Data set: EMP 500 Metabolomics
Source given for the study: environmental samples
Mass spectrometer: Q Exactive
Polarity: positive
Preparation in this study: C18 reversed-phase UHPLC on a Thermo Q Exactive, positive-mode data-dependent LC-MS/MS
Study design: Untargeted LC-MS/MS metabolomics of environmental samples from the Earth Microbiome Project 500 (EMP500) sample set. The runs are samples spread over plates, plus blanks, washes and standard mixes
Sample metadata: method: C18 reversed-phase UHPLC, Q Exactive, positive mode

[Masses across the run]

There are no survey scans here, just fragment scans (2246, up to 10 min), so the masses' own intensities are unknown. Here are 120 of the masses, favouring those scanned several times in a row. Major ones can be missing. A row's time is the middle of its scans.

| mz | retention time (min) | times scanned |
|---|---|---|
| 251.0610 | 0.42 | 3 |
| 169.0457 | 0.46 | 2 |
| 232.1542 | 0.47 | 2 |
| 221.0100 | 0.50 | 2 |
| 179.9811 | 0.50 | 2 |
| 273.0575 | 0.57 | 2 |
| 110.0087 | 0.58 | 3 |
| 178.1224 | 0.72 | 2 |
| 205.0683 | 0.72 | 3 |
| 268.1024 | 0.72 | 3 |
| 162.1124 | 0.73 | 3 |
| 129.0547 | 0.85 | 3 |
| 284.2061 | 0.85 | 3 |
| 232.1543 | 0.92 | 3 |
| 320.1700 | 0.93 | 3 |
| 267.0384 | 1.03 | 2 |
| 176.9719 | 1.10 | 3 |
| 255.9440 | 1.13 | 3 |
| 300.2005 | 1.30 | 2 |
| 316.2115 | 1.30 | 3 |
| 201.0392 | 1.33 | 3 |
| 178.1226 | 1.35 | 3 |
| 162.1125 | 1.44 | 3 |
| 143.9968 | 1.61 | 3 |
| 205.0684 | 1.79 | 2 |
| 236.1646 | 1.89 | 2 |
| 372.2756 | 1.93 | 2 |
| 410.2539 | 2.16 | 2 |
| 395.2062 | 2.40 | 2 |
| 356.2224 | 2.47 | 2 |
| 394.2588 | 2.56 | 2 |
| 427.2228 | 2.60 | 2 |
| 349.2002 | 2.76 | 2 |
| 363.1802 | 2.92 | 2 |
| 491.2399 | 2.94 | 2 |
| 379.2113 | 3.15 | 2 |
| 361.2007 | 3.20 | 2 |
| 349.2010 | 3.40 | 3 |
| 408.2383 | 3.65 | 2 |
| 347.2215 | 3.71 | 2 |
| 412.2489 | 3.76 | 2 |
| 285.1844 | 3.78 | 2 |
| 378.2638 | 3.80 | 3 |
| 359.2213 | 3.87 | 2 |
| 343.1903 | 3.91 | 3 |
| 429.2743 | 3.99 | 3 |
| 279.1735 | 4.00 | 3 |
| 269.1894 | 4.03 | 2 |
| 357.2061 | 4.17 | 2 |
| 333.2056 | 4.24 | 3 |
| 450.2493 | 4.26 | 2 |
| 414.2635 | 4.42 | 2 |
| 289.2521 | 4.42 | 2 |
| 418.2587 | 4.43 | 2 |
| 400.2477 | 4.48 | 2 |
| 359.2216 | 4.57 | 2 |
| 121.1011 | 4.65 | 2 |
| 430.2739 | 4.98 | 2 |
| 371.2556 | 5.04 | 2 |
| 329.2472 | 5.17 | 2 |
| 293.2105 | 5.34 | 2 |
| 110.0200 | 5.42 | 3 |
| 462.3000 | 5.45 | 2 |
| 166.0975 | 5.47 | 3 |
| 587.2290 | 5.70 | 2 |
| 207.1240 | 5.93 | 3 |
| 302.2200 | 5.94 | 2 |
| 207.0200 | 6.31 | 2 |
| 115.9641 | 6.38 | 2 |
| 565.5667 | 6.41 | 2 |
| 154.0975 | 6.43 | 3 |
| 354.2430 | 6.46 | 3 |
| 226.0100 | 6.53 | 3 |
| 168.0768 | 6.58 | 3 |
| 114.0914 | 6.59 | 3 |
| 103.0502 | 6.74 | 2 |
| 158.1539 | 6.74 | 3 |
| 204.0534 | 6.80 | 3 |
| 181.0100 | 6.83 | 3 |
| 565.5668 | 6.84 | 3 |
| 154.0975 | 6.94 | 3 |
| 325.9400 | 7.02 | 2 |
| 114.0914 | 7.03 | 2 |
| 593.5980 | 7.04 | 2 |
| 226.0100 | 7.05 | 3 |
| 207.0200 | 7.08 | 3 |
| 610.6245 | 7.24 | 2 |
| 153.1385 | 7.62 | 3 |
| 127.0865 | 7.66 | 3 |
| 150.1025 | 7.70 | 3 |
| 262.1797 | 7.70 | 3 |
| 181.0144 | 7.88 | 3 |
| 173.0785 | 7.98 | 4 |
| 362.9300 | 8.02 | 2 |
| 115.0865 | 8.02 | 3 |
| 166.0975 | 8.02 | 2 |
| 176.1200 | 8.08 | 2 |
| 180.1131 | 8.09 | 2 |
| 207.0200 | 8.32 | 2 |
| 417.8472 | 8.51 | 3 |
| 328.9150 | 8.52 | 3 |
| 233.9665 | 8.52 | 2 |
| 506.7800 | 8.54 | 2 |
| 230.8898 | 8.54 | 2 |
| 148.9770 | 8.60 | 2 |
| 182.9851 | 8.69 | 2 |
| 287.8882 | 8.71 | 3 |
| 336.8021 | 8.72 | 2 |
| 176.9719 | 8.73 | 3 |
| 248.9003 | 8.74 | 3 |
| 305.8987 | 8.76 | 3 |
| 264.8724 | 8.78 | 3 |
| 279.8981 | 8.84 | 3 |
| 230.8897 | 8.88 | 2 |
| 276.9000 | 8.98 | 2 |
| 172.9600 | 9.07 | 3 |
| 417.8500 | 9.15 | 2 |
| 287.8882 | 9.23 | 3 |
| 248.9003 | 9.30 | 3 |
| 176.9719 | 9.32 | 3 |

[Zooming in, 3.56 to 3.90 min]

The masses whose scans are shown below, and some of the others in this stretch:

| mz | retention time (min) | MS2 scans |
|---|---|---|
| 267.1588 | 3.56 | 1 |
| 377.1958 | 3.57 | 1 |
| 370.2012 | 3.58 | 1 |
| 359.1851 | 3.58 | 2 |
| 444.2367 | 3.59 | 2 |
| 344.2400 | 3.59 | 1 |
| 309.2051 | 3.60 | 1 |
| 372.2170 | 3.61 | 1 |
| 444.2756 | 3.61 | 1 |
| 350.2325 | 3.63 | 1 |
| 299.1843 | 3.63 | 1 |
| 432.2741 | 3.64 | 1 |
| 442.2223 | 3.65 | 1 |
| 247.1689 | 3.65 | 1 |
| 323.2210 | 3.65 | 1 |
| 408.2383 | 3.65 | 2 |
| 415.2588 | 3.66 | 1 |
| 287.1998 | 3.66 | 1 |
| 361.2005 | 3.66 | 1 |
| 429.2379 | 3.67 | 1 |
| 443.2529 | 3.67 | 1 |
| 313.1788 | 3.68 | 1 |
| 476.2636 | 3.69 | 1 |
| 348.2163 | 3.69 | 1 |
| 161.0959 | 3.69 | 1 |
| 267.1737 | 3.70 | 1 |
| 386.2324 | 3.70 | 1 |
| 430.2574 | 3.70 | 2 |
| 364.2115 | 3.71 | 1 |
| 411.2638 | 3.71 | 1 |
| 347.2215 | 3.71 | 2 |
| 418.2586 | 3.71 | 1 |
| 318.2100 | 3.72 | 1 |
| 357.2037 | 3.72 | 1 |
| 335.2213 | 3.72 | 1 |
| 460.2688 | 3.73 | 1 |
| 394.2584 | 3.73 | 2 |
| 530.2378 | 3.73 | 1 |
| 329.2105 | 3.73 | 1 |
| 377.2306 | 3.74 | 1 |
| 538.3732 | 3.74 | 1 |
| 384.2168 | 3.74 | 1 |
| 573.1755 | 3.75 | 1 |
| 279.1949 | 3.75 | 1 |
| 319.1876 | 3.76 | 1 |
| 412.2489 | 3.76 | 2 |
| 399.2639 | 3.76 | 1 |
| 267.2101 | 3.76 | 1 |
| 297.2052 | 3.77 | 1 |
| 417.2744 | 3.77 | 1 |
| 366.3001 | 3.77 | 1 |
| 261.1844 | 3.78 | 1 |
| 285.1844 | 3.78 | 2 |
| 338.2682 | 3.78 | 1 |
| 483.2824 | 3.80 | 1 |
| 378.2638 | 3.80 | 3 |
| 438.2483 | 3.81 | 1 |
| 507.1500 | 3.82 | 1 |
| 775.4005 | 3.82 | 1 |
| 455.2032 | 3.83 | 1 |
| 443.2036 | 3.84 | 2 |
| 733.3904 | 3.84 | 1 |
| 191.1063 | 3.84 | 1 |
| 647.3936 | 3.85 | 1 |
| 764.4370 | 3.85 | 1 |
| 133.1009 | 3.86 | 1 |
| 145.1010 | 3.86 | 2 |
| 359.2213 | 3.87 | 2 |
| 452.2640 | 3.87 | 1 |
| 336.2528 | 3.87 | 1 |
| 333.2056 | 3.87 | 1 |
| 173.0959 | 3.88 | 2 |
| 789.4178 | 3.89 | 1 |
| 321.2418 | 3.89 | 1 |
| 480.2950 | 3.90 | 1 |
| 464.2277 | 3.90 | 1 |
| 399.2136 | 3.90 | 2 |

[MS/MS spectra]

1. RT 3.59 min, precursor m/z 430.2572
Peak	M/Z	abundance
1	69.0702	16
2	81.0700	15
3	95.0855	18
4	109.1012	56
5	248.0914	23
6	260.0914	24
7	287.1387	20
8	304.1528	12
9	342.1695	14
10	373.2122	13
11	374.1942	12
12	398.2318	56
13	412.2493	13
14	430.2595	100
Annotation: C25H36NO5+; most likely C25H35NO5 as [M+H]+. No structure assigned. Estimated probability 0.74.
Ranked candidates for C25H35NO5 [M+H]+:
SMTP-1, CC(C)=CCCC(C)=CCCC1(C)Oc2c(c(O)cc3c2CN(CCO)C3=O)CC1O (0.09)
Stachybotramide, CC1CCC2C(C)(C)C(O)CCC2(C)C12Cc1c(O)cc3c(c1O2)CN(CCO)C3=O (0.05)
something else (0.86)
Fragment ions:
69.0702 C5H9+
81.0700 C6H9+
95.0855 C7H11+
109.1012 C8H13+
248.0914 C13H14NO4+ (loss of C12H22O)
260.0914 C14H14NO4+ (loss of C11H22O)
342.1695 C20H24NO4+ (loss of C5H12O)
398.2318 C24H32NO4+ (loss of CH4O)
412.2493 C25H34NO4+ (loss of H2O)
430.2595 precursor

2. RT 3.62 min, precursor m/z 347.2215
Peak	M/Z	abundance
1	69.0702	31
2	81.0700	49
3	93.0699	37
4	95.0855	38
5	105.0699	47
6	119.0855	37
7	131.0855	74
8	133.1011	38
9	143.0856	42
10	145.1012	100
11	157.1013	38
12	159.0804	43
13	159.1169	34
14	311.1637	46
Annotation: The ion is C21H31O4+. Estimated probability 1.00.
Fragment ions:
69.0702 C5H9+
81.0700 C6H9+
93.0699 C7H9+
95.0855 C7H11+
105.0699 C8H9+
119.0855 C9H11+
133.1011 C10H13+
143.0856 C11H11+
157.1013 C12H13+ (loss of C9H18O4)
159.0804 C11H11O+ (loss of C10H20O3)
159.1169 C12H15+ (loss of C9H16O4)

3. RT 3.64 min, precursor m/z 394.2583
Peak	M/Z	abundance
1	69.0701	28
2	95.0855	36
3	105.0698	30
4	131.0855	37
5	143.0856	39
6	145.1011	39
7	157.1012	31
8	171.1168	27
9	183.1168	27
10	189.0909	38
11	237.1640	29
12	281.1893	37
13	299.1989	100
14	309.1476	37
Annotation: C22H36NO5+; most likely C22H32O5 as [M+NH4]+. No structure assigned. Estimated probability 0.95.
Fragment ions:
69.0701 C5H9+
95.0855 C7H11+
105.0698 C8H9+
143.0856 C11H11+
157.1012 C12H13+
171.1168 C13H15+
183.1168 C14H15+
189.0909 C12H13O2+
281.1893 C20H25O+

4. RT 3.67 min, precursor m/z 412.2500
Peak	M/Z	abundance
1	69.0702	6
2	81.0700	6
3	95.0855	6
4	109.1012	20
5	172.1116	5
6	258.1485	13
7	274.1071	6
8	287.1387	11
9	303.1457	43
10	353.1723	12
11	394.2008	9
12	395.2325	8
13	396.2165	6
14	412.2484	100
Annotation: Fragments with one fitting formula: 172.1116 C12H14N+, 109.1012 C8H13+, 95.0855 C7H11+, 81.0700 C6H9+, 69.0702 C5H9+.

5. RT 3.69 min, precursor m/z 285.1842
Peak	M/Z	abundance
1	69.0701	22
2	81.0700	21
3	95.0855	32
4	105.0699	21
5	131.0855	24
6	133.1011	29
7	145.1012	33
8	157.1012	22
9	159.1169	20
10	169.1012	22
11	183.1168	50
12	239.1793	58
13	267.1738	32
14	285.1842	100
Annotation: The ion is C19H25O2+. Estimated probability 1.00.
Fragment ions:
69.0701 C5H9+
81.0700 C6H9+
95.0855 C7H11+ (loss of C12H14O2)
105.0699 C8H9+ (loss of C11H16O2)
133.1011 C10H13+ (loss of C9H12O2)
157.1012 C12H13+ (loss of C7H12O2)
159.1169 C12H15+ (loss of C7H10O2)
169.1012 C13H13+ (loss of C6H12O2)
183.1168 C14H15+ (loss of C5H10O2)
239.1793 C18H23+ (loss of CH2O2)
267.1738 C19H23O+ (loss of H2O)
285.1842 precursor

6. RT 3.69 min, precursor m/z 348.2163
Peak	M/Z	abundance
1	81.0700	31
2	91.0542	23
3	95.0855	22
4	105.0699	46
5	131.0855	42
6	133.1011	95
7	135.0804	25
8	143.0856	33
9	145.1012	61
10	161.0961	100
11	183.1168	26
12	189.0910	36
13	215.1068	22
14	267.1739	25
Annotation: The ion is C20H30NO4+. Estimated probability 1.00.
Fragment ions:
81.0700 C6H9+
91.0542 C7H7+
95.0855 C7H11+
105.0699 C8H9+
133.1011 C10H13+
135.0804 C9H11O+
143.0856 C11H11+
161.0961 C11H13O+ (loss of C9H17NO3)
183.1168 C14H15+ (loss of C6H15NO4)
189.0910 C12H13O2+ (loss of C8H17NO2)
215.1068 C14H15O2+ (loss of C6H15NO2)
267.1739 C19H23O+

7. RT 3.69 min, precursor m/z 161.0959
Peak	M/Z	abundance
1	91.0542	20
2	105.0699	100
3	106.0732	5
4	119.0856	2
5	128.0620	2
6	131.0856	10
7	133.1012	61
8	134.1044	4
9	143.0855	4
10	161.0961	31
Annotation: The ion is C11H13O+. Estimated probability 1.00.
Fragment ions:
91.0542 C7H7+ (loss of C4H6O)
105.0699 C8H9+ (loss of C3H4O)
133.1012 C10H13+ (loss of CO)
161.0961 precursor

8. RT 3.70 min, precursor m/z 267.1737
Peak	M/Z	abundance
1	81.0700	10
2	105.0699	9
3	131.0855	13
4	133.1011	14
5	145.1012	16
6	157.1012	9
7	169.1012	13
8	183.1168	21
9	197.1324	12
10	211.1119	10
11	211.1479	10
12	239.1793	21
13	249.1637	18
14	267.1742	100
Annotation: The ion is C19H23O+. Estimated probability 1.00.
Fragment ions:
81.0700 C6H9+ (loss of C13H14O)
105.0699 C8H9+ (loss of C11H14O)
133.1011 C10H13+ (loss of C9H10O)
157.1012 C12H13+ (loss of C7H10O)
169.1012 C13H13+ (loss of C6H10O)
183.1168 C14H15+ (loss of C5H8O)
197.1324 C15H17+ (loss of C4H6O)
211.1119 C15H15O+ (loss of C4H8)
211.1479 C16H19+ (loss of C3H4O)
239.1793 C18H23+ (loss of CO)
249.1637 C19H21+ (loss of H2O)
267.1742 precursor

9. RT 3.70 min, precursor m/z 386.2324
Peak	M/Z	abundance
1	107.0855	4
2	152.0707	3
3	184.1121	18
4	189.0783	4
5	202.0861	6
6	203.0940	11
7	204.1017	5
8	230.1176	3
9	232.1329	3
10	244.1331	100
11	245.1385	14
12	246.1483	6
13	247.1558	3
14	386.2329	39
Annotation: The ion is C23H32NO4+. Estimated probability 0.98.
Fragment ions:
107.0855 C8H11+
184.1121 C13H14N+
202.0861 C12H12NO2+ (loss of C11H20O2)
203.0940 C12H13NO2+•
204.1017 C12H14NO2+ (loss of C11H18O2)
244.1331 C15H18NO2+ (loss of C8H14O2)
246.1483 C15H20NO2+ (loss of C8H12O2)
386.2329 precursor

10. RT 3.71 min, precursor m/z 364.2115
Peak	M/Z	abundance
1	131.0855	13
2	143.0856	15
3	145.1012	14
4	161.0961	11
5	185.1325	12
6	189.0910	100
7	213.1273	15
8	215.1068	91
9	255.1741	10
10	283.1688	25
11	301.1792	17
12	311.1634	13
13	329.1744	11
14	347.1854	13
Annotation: C20H30NO5+; most likely C20H26O5 as [M+NH4]+. No structure assigned. Estimated probability 0.99.
Fragment ions:
143.0856 C11H11+
161.0961 C11H13O+
185.1325 C14H17+ (loss of C6H13NO5)
189.0910 C12H13O2+ (loss of C8H17NO3)
213.1273 C15H17O+ (loss of C5H13NO4)
215.1068 C14H15O2+ (loss of C6H15NO3)
255.1741 C18H23O+ (loss of C2H7NO4)
283.1688 C19H23O2+
301.1792 C19H25O3+ (loss of CH5NO2)
311.1634 C20H23O3+ (loss of 2 H2O + NH3)
329.1744 C20H25O4+ (loss of H2O + NH3)
347.1854 C20H27O5+ (loss of NH3)

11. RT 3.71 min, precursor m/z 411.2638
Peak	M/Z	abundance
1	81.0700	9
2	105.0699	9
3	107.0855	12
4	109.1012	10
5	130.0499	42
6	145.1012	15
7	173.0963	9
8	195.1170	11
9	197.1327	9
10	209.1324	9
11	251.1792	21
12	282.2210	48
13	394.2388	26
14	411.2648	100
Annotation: Tentative composition C25H35N2O3+. Estimated probability 0.76.
Fragment ions:
81.0700 C6H9+
105.0699 C8H9+
107.0855 C8H11+
109.1012 C8H13+
130.0499 C5H8NO3+
173.0963 C12H13O+
195.1170 C15H15+
197.1327 C15H17+
209.1324 C16H17+
251.1792 C19H23+ (loss of C6H12N2O3)
282.2210 C20H28N+ (loss of C5H7NO3)
394.2388 C25H32NO3+ (loss of NH3)
411.2648 precursor

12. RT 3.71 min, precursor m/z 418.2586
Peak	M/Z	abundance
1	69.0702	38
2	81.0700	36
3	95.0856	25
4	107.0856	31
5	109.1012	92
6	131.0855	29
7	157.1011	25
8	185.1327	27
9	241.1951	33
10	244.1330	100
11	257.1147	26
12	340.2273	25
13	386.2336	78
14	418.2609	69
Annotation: Tentative composition C24H36NO5+. Estimated probability 0.78.
Fragment ions:
69.0702 C5H9+
81.0700 C6H9+
95.0856 C7H11+
107.0856 C8H11+
109.1012 C8H13+
157.1011 C12H13+
185.1327 C14H17+
241.1951 C18H25+ (loss of C6H11NO5)
244.1330 C15H18NO2+ (loss of C9H18O3)
340.2273 C22H30NO2+ (loss of C2H6O3)
386.2336 C23H32NO4+ (loss of CH4O)
418.2609 precursor

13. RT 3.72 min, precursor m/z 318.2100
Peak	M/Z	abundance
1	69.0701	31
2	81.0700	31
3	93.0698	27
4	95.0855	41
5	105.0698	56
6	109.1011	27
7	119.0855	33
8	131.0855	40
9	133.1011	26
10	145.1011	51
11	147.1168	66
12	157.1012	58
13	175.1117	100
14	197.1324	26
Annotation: Tentative composition C12H32NO8+. This ion alone may not settle the call. Estimated probability 0.58.
Fragment ions:
69.0701 C5H9+
81.0700 C6H9+
93.0698 C7H9+
95.0855 C7H11+
105.0698 C8H9+
109.1011 C8H13+
119.0855 C9H11+
133.1011 C10H13+
147.1168 C11H15+
157.1012 C12H13+

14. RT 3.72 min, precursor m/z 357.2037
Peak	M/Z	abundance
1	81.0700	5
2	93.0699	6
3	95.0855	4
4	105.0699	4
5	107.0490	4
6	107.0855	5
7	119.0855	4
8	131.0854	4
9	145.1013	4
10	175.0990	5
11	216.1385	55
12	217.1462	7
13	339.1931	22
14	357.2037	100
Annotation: Mass differences fit H2O to 339.1931. Fragments with one fitting formula: 119.0855 C9H11+, 107.0855 C8H11+, 107.0490 C7H7O+, 105.0699 C8H9+, 95.0855 C7H11+, 93.0699 C7H9+, 81.0700 C6H9+.

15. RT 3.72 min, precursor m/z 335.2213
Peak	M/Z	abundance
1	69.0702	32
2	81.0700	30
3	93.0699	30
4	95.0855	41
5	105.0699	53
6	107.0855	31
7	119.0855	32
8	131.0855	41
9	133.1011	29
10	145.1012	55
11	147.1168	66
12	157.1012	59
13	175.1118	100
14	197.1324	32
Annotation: C20H31O4+; most likely C20H30O4 as [M+H]+. No structure assigned. Estimated probability 0.85.
Fragment ions:
69.0702 C5H9+
81.0700 C6H9+
93.0699 C7H9+
95.0855 C7H11+
105.0699 C8H9+
107.0855 C8H11+
119.0855 C9H11+
133.1011 C10H13+
147.1168 C11H15+ (loss of C9H16O4)
157.1012 C12H13+ (loss of C8H18O4)
175.1118 C12H15O+ (loss of C8H16O3)

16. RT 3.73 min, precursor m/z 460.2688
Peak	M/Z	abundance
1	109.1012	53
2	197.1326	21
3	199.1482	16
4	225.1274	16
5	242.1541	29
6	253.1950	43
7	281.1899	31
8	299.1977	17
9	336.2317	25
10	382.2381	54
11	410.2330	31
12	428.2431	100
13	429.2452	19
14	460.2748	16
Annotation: C26H38NO6+; most likely C26H37NO6 as [M+H]+. No structure assigned. Estimated probability 0.85.
Fragment ions:
109.1012 C8H13+
197.1326 C15H17+
199.1482 C15H19+
225.1274 C16H17O+
242.1541 C16H20NO+
253.1950 C19H25+
281.1899 C20H25O+ (loss of C6H13NO5)
336.2317 C23H30NO+ (loss of C3H8O5)
382.2381 C24H32NO3+ (loss of C2H6O3)
410.2330 C25H32NO4+
428.2431 C25H34NO5+ (loss of CH4O)
460.2748 precursor

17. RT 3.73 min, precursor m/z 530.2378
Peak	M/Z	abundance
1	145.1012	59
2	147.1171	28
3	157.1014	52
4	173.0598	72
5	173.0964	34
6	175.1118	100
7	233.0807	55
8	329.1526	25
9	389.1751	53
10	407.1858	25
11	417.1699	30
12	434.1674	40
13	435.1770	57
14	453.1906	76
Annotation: Tentative composition C28H36NO9+. Estimated probability 0.81.
Ranked candidates for C28H32O9 [M+NH4]+:
CC12CC3OC(=O)C1COC14OC5(C2C1=O)C(O)(CCC1C4CCC2CC=CC(=O)C21C)C(=O)OC35C (0.08)
CC12CC3OC(=O)C1COC14C(=O)OC5(C21)C(O)(CCC1C4C=CC2CCCC(=O)C21C)C(=O)OC35C (0.04)
something else (0.88)
Fragment ions:
147.1171 C11H15+
157.1014 C12H13+
173.0598 C11H9O2+
173.0964 C12H13O+
175.1118 C12H15O+
233.0807 C13H13O4+
389.1751 C25H25O4+
407.1858 C25H27O5+ (loss of C3H9NO4)
417.1699 C26H25O5+
453.1906 C26H29O7+ (loss of C2H7NO2)

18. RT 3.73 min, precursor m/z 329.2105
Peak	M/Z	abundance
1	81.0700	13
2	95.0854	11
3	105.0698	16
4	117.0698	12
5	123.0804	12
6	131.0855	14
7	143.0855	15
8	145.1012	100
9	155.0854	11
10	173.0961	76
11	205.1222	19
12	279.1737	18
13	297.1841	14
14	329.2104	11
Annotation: The ion is C21H29O3+. Estimated probability 1.00.
Fragment ions:
81.0700 C6H9+
95.0854 C7H11+
105.0698 C8H9+
117.0698 C9H9+
123.0804 C8H11O+
143.0855 C11H11+ (loss of C10H18O3)
155.0854 C12H11+ (loss of C9H18O3)
173.0961 C12H13O+ (loss of C9H16O2)
205.1222 C13H17O2+ (loss of C8H12O)
279.1737 C20H23O+
297.1841 C20H25O2+ (loss of CH4O)
329.2104 precursor

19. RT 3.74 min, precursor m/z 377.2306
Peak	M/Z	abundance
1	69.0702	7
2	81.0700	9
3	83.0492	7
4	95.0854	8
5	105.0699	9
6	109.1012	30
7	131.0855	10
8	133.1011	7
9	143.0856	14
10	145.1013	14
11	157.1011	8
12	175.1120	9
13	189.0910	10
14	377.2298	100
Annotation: Elutes with scan 3, and the two masses fit one molecule, C22H32O5, as [M+NH4]+ there and [M+H]+ here. Without that clue: Fragments with one fitting formula: 157.1011 C12H13+, 143.0856 C11H11+, 133.1011 C10H13+, 109.1012 C8H13+, 105.0699 C8H9+, 95.0854 C7H11+, 83.0492 C5H7O+, 81.0700 C6H9+, 69.0702 C5H9+.

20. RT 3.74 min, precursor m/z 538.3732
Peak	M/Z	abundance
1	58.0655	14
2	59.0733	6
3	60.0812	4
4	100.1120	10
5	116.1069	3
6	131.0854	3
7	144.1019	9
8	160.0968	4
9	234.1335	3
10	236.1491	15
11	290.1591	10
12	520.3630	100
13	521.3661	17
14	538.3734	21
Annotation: Level 4: C30H51NO7 | [M+H]+.
Fragment ions:
58.0655 C3H8N+
60.0812 C3H10N+
100.1120 C6H14N+
144.1019 C7H14NO2+
236.1491 C10H22NO5+
290.1591 C13H24NO6+
520.3630 C30H50NO6+ (loss of H2O)
538.3734 precursor

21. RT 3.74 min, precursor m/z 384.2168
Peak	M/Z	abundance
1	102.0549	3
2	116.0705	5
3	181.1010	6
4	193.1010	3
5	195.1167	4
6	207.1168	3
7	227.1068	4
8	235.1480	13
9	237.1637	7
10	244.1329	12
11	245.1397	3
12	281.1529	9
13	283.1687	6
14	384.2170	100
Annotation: Tentative composition C23H30NO4+. Estimated probability 0.78.
Fragment ions:
102.0549 C4H8NO2+
116.0705 C5H10NO2+
181.1010 C14H13+
193.1010 C15H13+ (loss of C8H17NO4)
195.1167 C15H15+ (loss of C8H15NO4)
207.1168 C16H15+ (loss of C7H15NO4)
227.1068 C15H15O2+ (loss of C8H15NO2)
235.1480 C18H19+ (loss of C5H11NO4)
237.1637 C18H21+ (loss of C5H9NO4)
244.1329 C15H18NO2+ (loss of C8H12O2)
281.1529 C19H21O2+ (loss of C4H9NO2)
283.1687 C19H23O2+ (loss of C4H7NO2)
384.2170 precursor

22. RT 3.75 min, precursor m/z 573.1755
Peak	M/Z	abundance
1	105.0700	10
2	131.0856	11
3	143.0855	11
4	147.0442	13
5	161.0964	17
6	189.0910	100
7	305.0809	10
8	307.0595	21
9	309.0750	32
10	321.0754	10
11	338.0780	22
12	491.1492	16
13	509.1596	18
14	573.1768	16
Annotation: Tentative composition C32H29O10+. Estimated probability 0.81.
Fragment ions:
105.0700 C8H9+
143.0855 C11H11+
147.0442 C9H7O2+
161.0964 C11H13O+
189.0910 C12H13O2+
305.0809 C19H13O4+
307.0595 C18H11O5+
309.0750 C18H13O5+
321.0754 C19H13O5+
338.0780 C19H14O6+•
491.1492 C31H23O6+
509.1596 C31H25O7+ (loss of CH2O2 + H2O)
573.1768 precursor

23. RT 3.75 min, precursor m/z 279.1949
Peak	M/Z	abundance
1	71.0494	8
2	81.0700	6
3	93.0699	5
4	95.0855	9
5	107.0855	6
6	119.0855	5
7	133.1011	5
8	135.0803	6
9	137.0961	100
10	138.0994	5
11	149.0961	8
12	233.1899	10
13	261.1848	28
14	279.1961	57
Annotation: The ion is C17H27O3+. Estimated probability 0.99.
Fragment ions:
71.0494 C4H7O+
81.0700 C6H9+ (loss of C11H18O3)
93.0699 C7H9+ (loss of C10H18O3)
95.0855 C7H11+ (loss of C10H16O3)
107.0855 C8H11+ (loss of C9H16O3)
119.0855 C9H11+ (loss of C8H16O3)
133.1011 C10H13+ (loss of C7H14O3)
135.0803 C9H11O+ (loss of C8H16O2)
137.0961 C9H13O+ (loss of C8H14O2)
149.0961 C10H13O+ (loss of C7H14O2)
233.1899 C16H25O+ (loss of CH2O2)
261.1848 C17H25O2+ (loss of H2O)
279.1961 precursor

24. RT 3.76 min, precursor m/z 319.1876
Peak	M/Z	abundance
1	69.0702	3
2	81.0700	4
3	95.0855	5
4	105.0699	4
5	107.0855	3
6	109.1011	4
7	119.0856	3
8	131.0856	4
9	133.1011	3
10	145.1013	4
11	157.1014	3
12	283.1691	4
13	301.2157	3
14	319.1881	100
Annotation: Tentative composition C17H28NaO4+. Estimated probability 0.67.
Fragment ions:
69.0702 C5H9+
81.0700 C6H9+
95.0855 C7H11+
105.0699 C8H9+
107.0855 C8H11+
109.1011 C8H13+
119.0856 C9H11+
133.1011 C10H13+ (loss of C7H15NaO4)
157.1014 C12H13+
319.1881 precursor

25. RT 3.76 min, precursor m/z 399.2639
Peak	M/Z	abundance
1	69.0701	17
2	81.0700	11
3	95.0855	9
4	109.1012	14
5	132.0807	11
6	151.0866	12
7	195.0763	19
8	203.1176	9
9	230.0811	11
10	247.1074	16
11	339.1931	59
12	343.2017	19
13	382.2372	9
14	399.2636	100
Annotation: The ion is C24H35N2O3+. This ion alone may not settle the call. Estimated probability 0.95.
Fragment ions:
69.0701 C5H9+
81.0700 C6H9+
95.0855 C7H11+
109.1012 C8H13+
132.0807 C9H10N+
151.0866 C8H11N2O+
195.0763 C9H11N2O3+
203.1176 C12H15N2O+ (loss of C12H20O2)
230.0811 C13H12NO3+ (loss of C11H23N)
247.1074 C13H15N2O3+ (loss of C11H20)
343.2017 C20H27N2O3+ (loss of C4H8)
382.2372 C24H32NO3+ (loss of NH3)
399.2636 precursor

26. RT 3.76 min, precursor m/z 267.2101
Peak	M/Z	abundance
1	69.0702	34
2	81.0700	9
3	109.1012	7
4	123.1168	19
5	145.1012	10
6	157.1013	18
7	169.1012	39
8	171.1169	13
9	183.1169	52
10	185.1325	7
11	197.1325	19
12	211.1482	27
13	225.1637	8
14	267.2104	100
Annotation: The ion is C20H27+. Estimated probability 1.00.
Fragment ions:
69.0702 C5H9+ (loss of C15H18)
81.0700 C6H9+ (loss of C14H18)
109.1012 C8H13+ (loss of C12H14)
123.1168 C9H15+ (loss of C11H12)
157.1013 C12H13+ (loss of C8H14)
169.1012 C13H13+ (loss of C7H14)
171.1169 C13H15+ (loss of C7H12)
183.1169 C14H15+ (loss of C6H12)
185.1325 C14H17+ (loss of C6H10)
197.1325 C15H17+ (loss of C5H10)
211.1482 C16H19+ (loss of C4H8)
225.1637 C17H21+ (loss of C3H6)
267.2104 precursor

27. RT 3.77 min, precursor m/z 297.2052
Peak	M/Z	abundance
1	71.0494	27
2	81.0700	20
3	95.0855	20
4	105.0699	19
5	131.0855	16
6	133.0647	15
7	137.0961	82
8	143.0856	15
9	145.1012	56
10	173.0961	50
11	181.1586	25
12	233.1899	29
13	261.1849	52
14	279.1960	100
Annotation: The ion is C17H29O4+. Estimated probability 0.99.
Fragment ions:
71.0494 C4H7O+
81.0700 C6H9+
95.0855 C7H11+
105.0699 C8H9+ (loss of C9H20O4)
133.0647 C9H9O+
137.0961 C9H13O+ (loss of C8H16O3)
143.0856 C11H11+
181.1586 C12H21O+ (loss of C5H8O3)
233.1899 C16H25O+ (loss of CH2O2 + H2O)
261.1849 C17H25O2+ (loss of 2 H2O)
279.1960 C17H27O3+ (loss of H2O)

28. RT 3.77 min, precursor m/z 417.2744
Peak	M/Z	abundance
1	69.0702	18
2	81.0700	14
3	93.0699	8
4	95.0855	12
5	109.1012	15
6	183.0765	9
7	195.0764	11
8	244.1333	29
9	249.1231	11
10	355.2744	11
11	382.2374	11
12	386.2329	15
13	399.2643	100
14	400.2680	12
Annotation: C24H37N2O4+; most likely C24H36N2O4 as [M+H]+. No structure assigned. Estimated probability 0.84.
Fragment ions:
69.0702 C5H9+
81.0700 C6H9+
93.0699 C7H9+
95.0855 C7H11+
109.1012 C8H13+
183.0765 C8H11N2O3+
195.0764 C9H11N2O3+
244.1333 C15H18NO2+ (loss of C9H19NO2)
249.1231 C13H17N2O3+ (loss of C11H20O)
355.2744 C23H35N2O+ (loss of CH2O3)
382.2374 C24H32NO3+ (loss of H2O + NH3)
386.2329 C23H32NO4+ (loss of CH5N)
399.2643 C24H35N2O3+ (loss of H2O)

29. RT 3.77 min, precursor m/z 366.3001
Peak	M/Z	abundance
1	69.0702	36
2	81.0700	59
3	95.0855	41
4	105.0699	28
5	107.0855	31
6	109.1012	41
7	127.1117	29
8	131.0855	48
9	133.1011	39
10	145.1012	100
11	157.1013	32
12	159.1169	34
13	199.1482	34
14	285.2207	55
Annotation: C22H40NO3+; most likely C22H36O3 as [M+NH4]+. No structure assigned. Estimated probability 0.87.
Fragment ions:
69.0702 C5H9+
81.0700 C6H9+
95.0855 C7H11+
105.0699 C8H9+
107.0855 C8H11+
109.1012 C8H13+
127.1117 C8H15O+
133.1011 C10H13+
157.1013 C12H13+
159.1169 C12H15+
199.1482 C15H19+
285.2207 C20H29O+

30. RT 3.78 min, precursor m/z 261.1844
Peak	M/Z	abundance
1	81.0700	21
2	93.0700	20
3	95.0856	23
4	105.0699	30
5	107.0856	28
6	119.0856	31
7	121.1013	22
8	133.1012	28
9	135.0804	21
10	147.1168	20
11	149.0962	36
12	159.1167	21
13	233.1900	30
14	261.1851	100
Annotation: The ion is C17H25O2+. Estimated probability 1.00.
Fragment ions:
81.0700 C6H9+ (loss of C11H16O2)
93.0700 C7H9+ (loss of C10H16O2)
95.0856 C7H11+ (loss of C10H14O2)
105.0699 C8H9+ (loss of C9H16O2)
107.0856 C8H11+ (loss of C9H14O2)
119.0856 C9H11+ (loss of C8H14O2)
121.1013 C9H13+ (loss of C8H12O2)
133.1012 C10H13+ (loss of C7H12O2)
135.0804 C9H11O+ (loss of C8H14O)
147.1168 C11H15+ (loss of C6H10O2)
149.0962 C10H13O+ (loss of C7H12O)
159.1167 C12H15+ (loss of C5H10O2)
233.1900 C16H25O+ (loss of CO)
261.1851 precursor

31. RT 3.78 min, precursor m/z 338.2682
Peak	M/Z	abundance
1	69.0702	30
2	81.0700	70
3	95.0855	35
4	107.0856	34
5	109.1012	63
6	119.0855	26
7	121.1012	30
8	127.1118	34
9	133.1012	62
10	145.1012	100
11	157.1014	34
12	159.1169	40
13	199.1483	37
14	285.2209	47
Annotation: C20H36NO3+; most likely C20H32O3 as [M+NH4]+. No structure assigned. Estimated probability 0.95.
Fragment ions:
69.0702 C5H9+
81.0700 C6H9+
95.0855 C7H11+
107.0856 C8H11+
109.1012 C8H13+
119.0855 C9H11+
121.1012 C9H13+
127.1118 C8H15O+
133.1012 C10H13+
157.1014 C12H13+
159.1169 C12H15+
285.2209 C20H29O+ (loss of 2 H2O + NH3)

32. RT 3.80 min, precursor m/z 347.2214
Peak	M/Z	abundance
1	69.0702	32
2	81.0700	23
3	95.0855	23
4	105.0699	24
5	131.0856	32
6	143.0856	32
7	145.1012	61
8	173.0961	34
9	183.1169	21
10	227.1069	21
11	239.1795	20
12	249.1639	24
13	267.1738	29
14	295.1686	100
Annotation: The ion is C21H31O4+. Estimated probability 1.00.
Fragment ions:
69.0702 C5H9+
81.0700 C6H9+
95.0855 C7H11+
105.0699 C8H9+
143.0856 C11H11+
173.0961 C12H13O+ (loss of C9H18O3)
183.1169 C14H15+ (loss of C7H16O4)
239.1795 C18H23+ (loss of C3H8O4)
249.1639 C19H21+
267.1738 C19H23O+
295.1686 C20H23O2+

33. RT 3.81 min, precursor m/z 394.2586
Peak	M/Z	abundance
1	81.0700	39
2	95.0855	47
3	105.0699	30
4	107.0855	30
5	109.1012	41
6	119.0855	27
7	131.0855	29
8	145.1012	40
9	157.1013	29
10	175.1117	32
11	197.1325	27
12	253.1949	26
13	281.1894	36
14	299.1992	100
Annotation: C22H36NO5+; most likely C22H32O5 as [M+NH4]+. No structure assigned. Estimated probability 0.97.
Fragment ions:
81.0700 C6H9+
95.0855 C7H11+
105.0699 C8H9+
107.0855 C8H11+
109.1012 C8H13+
119.0855 C9H11+
157.1013 C12H13+
175.1117 C12H15O+
197.1325 C15H17+
253.1949 C19H25+
281.1894 C20H25O+
299.1992 C20H27O2+

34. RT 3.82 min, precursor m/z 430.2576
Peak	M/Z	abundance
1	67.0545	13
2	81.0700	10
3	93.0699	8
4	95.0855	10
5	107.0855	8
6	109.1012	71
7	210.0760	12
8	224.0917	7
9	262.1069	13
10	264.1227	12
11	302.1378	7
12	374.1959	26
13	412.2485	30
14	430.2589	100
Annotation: Tentative composition C25H36NO5+. Estimated probability 0.50.
Fragment ions:
67.0545 C5H7+
81.0700 C6H9+
93.0699 C7H9+
95.0855 C7H11+
107.0855 C8H11+
109.1012 C8H13+
210.0760 C10H12NO4+
224.0917 C11H14NO4+
262.1069 C14H16NO4+ (loss of C11H20O)
264.1227 C14H18NO4+ (loss of C11H18O)
302.1378 C17H20NO4+ (loss of C8H16O)
374.1959 C21H28NO5+ (loss of C4H8)
412.2485 C25H34NO4+ (loss of H2O)
430.2589 precursor

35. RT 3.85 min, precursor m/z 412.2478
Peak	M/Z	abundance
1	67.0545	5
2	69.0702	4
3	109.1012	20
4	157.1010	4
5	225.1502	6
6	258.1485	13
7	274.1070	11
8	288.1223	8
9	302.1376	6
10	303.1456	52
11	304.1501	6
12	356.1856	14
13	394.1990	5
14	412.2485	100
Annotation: Tentative composition C25H34NO4+. This ion alone may not settle the call. Estimated probability 0.72.
Fragment ions:
67.0545 C5H7+
69.0702 C5H9+
109.1012 C8H13+
157.1010 C12H13+
258.1485 C16H20NO2+ (loss of C9H14O2)
274.1070 C15H16NO4+ (loss of C10H18)
288.1223 C16H18NO4+ (loss of C9H16)
302.1376 C17H20NO4+ (loss of C8H14)
303.1456 C17H21NO4+•
356.1856 C21H26NO4+ (loss of C4H8)
412.2485 precursor

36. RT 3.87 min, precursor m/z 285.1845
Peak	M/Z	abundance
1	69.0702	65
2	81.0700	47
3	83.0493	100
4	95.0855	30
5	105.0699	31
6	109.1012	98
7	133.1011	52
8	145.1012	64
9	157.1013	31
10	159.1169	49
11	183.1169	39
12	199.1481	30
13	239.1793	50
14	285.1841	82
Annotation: The ion is C19H25O2+. Estimated probability 1.00.
Fragment ions:
69.0702 C5H9+
81.0700 C6H9+
83.0493 C5H7O+
95.0855 C7H11+ (loss of C12H14O2)
105.0699 C8H9+ (loss of C11H16O2)
109.1012 C8H13+ (loss of C11H12O2)
133.1011 C10H13+ (loss of C9H12O2)
157.1013 C12H13+ (loss of C7H12O2)
159.1169 C12H15+ (loss of C7H10O2)
183.1169 C14H15+ (loss of C5H10O2)
199.1481 C15H19+ (loss of C4H6O2)
239.1793 C18H23+ (loss of CH2O2)
285.1841 precursor

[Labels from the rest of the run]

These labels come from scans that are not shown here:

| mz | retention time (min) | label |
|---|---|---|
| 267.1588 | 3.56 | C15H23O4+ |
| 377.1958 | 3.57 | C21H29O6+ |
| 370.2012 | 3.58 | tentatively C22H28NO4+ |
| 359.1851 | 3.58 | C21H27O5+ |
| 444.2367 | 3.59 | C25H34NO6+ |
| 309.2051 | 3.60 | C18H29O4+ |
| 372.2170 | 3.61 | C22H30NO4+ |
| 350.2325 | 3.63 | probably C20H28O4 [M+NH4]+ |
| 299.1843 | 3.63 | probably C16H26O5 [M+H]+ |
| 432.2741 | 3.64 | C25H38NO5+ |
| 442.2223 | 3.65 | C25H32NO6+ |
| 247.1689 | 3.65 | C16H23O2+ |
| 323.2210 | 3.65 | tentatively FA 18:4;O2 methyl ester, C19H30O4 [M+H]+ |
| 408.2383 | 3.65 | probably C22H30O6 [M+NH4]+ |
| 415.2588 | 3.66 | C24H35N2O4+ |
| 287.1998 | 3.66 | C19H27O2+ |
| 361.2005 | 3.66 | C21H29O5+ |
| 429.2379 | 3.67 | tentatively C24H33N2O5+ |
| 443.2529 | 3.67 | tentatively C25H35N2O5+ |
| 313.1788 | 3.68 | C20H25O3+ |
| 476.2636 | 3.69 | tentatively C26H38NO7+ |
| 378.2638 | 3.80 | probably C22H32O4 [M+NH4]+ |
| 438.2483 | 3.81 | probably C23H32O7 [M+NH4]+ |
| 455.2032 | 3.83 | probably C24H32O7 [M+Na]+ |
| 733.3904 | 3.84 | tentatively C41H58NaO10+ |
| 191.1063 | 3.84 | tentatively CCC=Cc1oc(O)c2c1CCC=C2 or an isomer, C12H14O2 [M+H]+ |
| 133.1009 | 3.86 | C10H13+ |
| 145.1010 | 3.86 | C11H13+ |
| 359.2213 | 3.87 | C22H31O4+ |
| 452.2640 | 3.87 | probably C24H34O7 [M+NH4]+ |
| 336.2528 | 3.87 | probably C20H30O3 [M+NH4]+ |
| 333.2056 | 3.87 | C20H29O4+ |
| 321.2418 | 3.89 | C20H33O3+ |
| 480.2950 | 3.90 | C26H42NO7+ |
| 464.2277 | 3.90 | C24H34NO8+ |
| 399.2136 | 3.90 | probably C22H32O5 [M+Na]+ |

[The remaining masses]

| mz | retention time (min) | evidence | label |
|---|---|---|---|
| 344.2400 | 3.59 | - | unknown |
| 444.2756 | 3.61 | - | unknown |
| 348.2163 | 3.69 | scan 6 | C20H30NO4+ |
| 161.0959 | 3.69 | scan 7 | C11H13O+ |
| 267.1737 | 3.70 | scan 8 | C19H23O+ |
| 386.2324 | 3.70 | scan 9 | C23H32NO4+ |
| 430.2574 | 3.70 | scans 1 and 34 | probably C25H35NO5 [M+H]+ |
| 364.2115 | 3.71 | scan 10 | probably C20H26O5 [M+NH4]+ |
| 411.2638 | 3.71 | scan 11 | tentatively C25H35N2O3+ |
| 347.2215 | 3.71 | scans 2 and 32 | C21H31O4+ |
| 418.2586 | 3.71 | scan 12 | tentatively C24H36NO5+ |
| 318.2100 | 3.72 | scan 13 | tentatively C12H32NO8+ |
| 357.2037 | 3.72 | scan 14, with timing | probably [M+Na]+ of the molecule that gives 335.2213 (C20H30O4) |
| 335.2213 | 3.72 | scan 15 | probably C20H30O4 [M+H]+ |
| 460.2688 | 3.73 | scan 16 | probably C26H37NO6 [M+H]+ |
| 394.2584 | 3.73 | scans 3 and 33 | probably C22H32O5 [M+NH4]+ |
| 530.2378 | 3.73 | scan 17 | tentatively C28H36NO9+ |
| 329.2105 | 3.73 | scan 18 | C21H29O3+ |
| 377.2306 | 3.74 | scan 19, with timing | probably [M+H]+ of the molecule that gives 394.2584 (C22H32O5) |
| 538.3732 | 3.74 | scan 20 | probably C30H51NO7 [M+H]+ |
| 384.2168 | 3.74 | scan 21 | tentatively C23H30NO4+ |
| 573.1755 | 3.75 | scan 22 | tentatively C32H29O10+ |
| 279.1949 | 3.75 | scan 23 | C17H27O3+ |
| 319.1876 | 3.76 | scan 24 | tentatively C17H28NaO4+ |
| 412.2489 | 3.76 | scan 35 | tentatively C25H34NO4+ |
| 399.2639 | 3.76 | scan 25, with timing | probably [M+H-H2O]+ of the molecule that gives 417.2744 (C24H36N2O4) |
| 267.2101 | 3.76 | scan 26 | C20H27+ |
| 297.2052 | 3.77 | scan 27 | C17H29O4+ |
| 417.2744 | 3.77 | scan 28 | probably C24H36N2O4 [M+H]+ |
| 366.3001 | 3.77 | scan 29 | probably C22H36O3 [M+NH4]+ |
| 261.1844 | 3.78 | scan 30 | C17H25O2+ |
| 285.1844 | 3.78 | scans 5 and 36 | C19H25O2+ |
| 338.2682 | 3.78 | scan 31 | probably C20H32O3 [M+NH4]+ |
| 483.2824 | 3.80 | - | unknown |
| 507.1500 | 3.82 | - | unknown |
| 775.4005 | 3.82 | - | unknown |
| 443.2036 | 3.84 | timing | probably [M+Na]+ of the molecule that gives 438.2483 (C23H32O7) |
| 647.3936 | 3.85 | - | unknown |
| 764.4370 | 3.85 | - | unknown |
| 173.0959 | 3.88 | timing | probably [M+H-H2O]+ of the molecule that gives 191.1063 (tentatively CCC=Cc1oc(O)c2c1CCC=C2 or an isomer) |
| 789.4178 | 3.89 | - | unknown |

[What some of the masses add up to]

- At 3.72 min, 2 masses probably come from one molecule, C20H30O4: 335.2213 [M+H]+ and 357.2037 [M+Na]+.
- At 3.73 min, 2 masses probably come from one molecule, C22H32O5: 394.2584 [M+NH4]+ and 377.2306 [M+H]+.
- At 3.77 min, 2 masses probably come from one molecule, C24H36N2O4: 417.2744 [M+H]+ and 399.2639 [M+H-H2O]+.
- At 3.81 min, 2 masses probably come from one molecule, C23H32O7: 438.2483 [M+NH4]+ and 443.2036 [M+Na]+.
- At 3.84 min, 2 masses probably come from one molecule, tentatively CCC=Cc1oc(O)c2c1CCC=C2 or an isomer (C12H14O2): 191.1063 [M+H]+ and 173.0959 [M+H-H2O]+.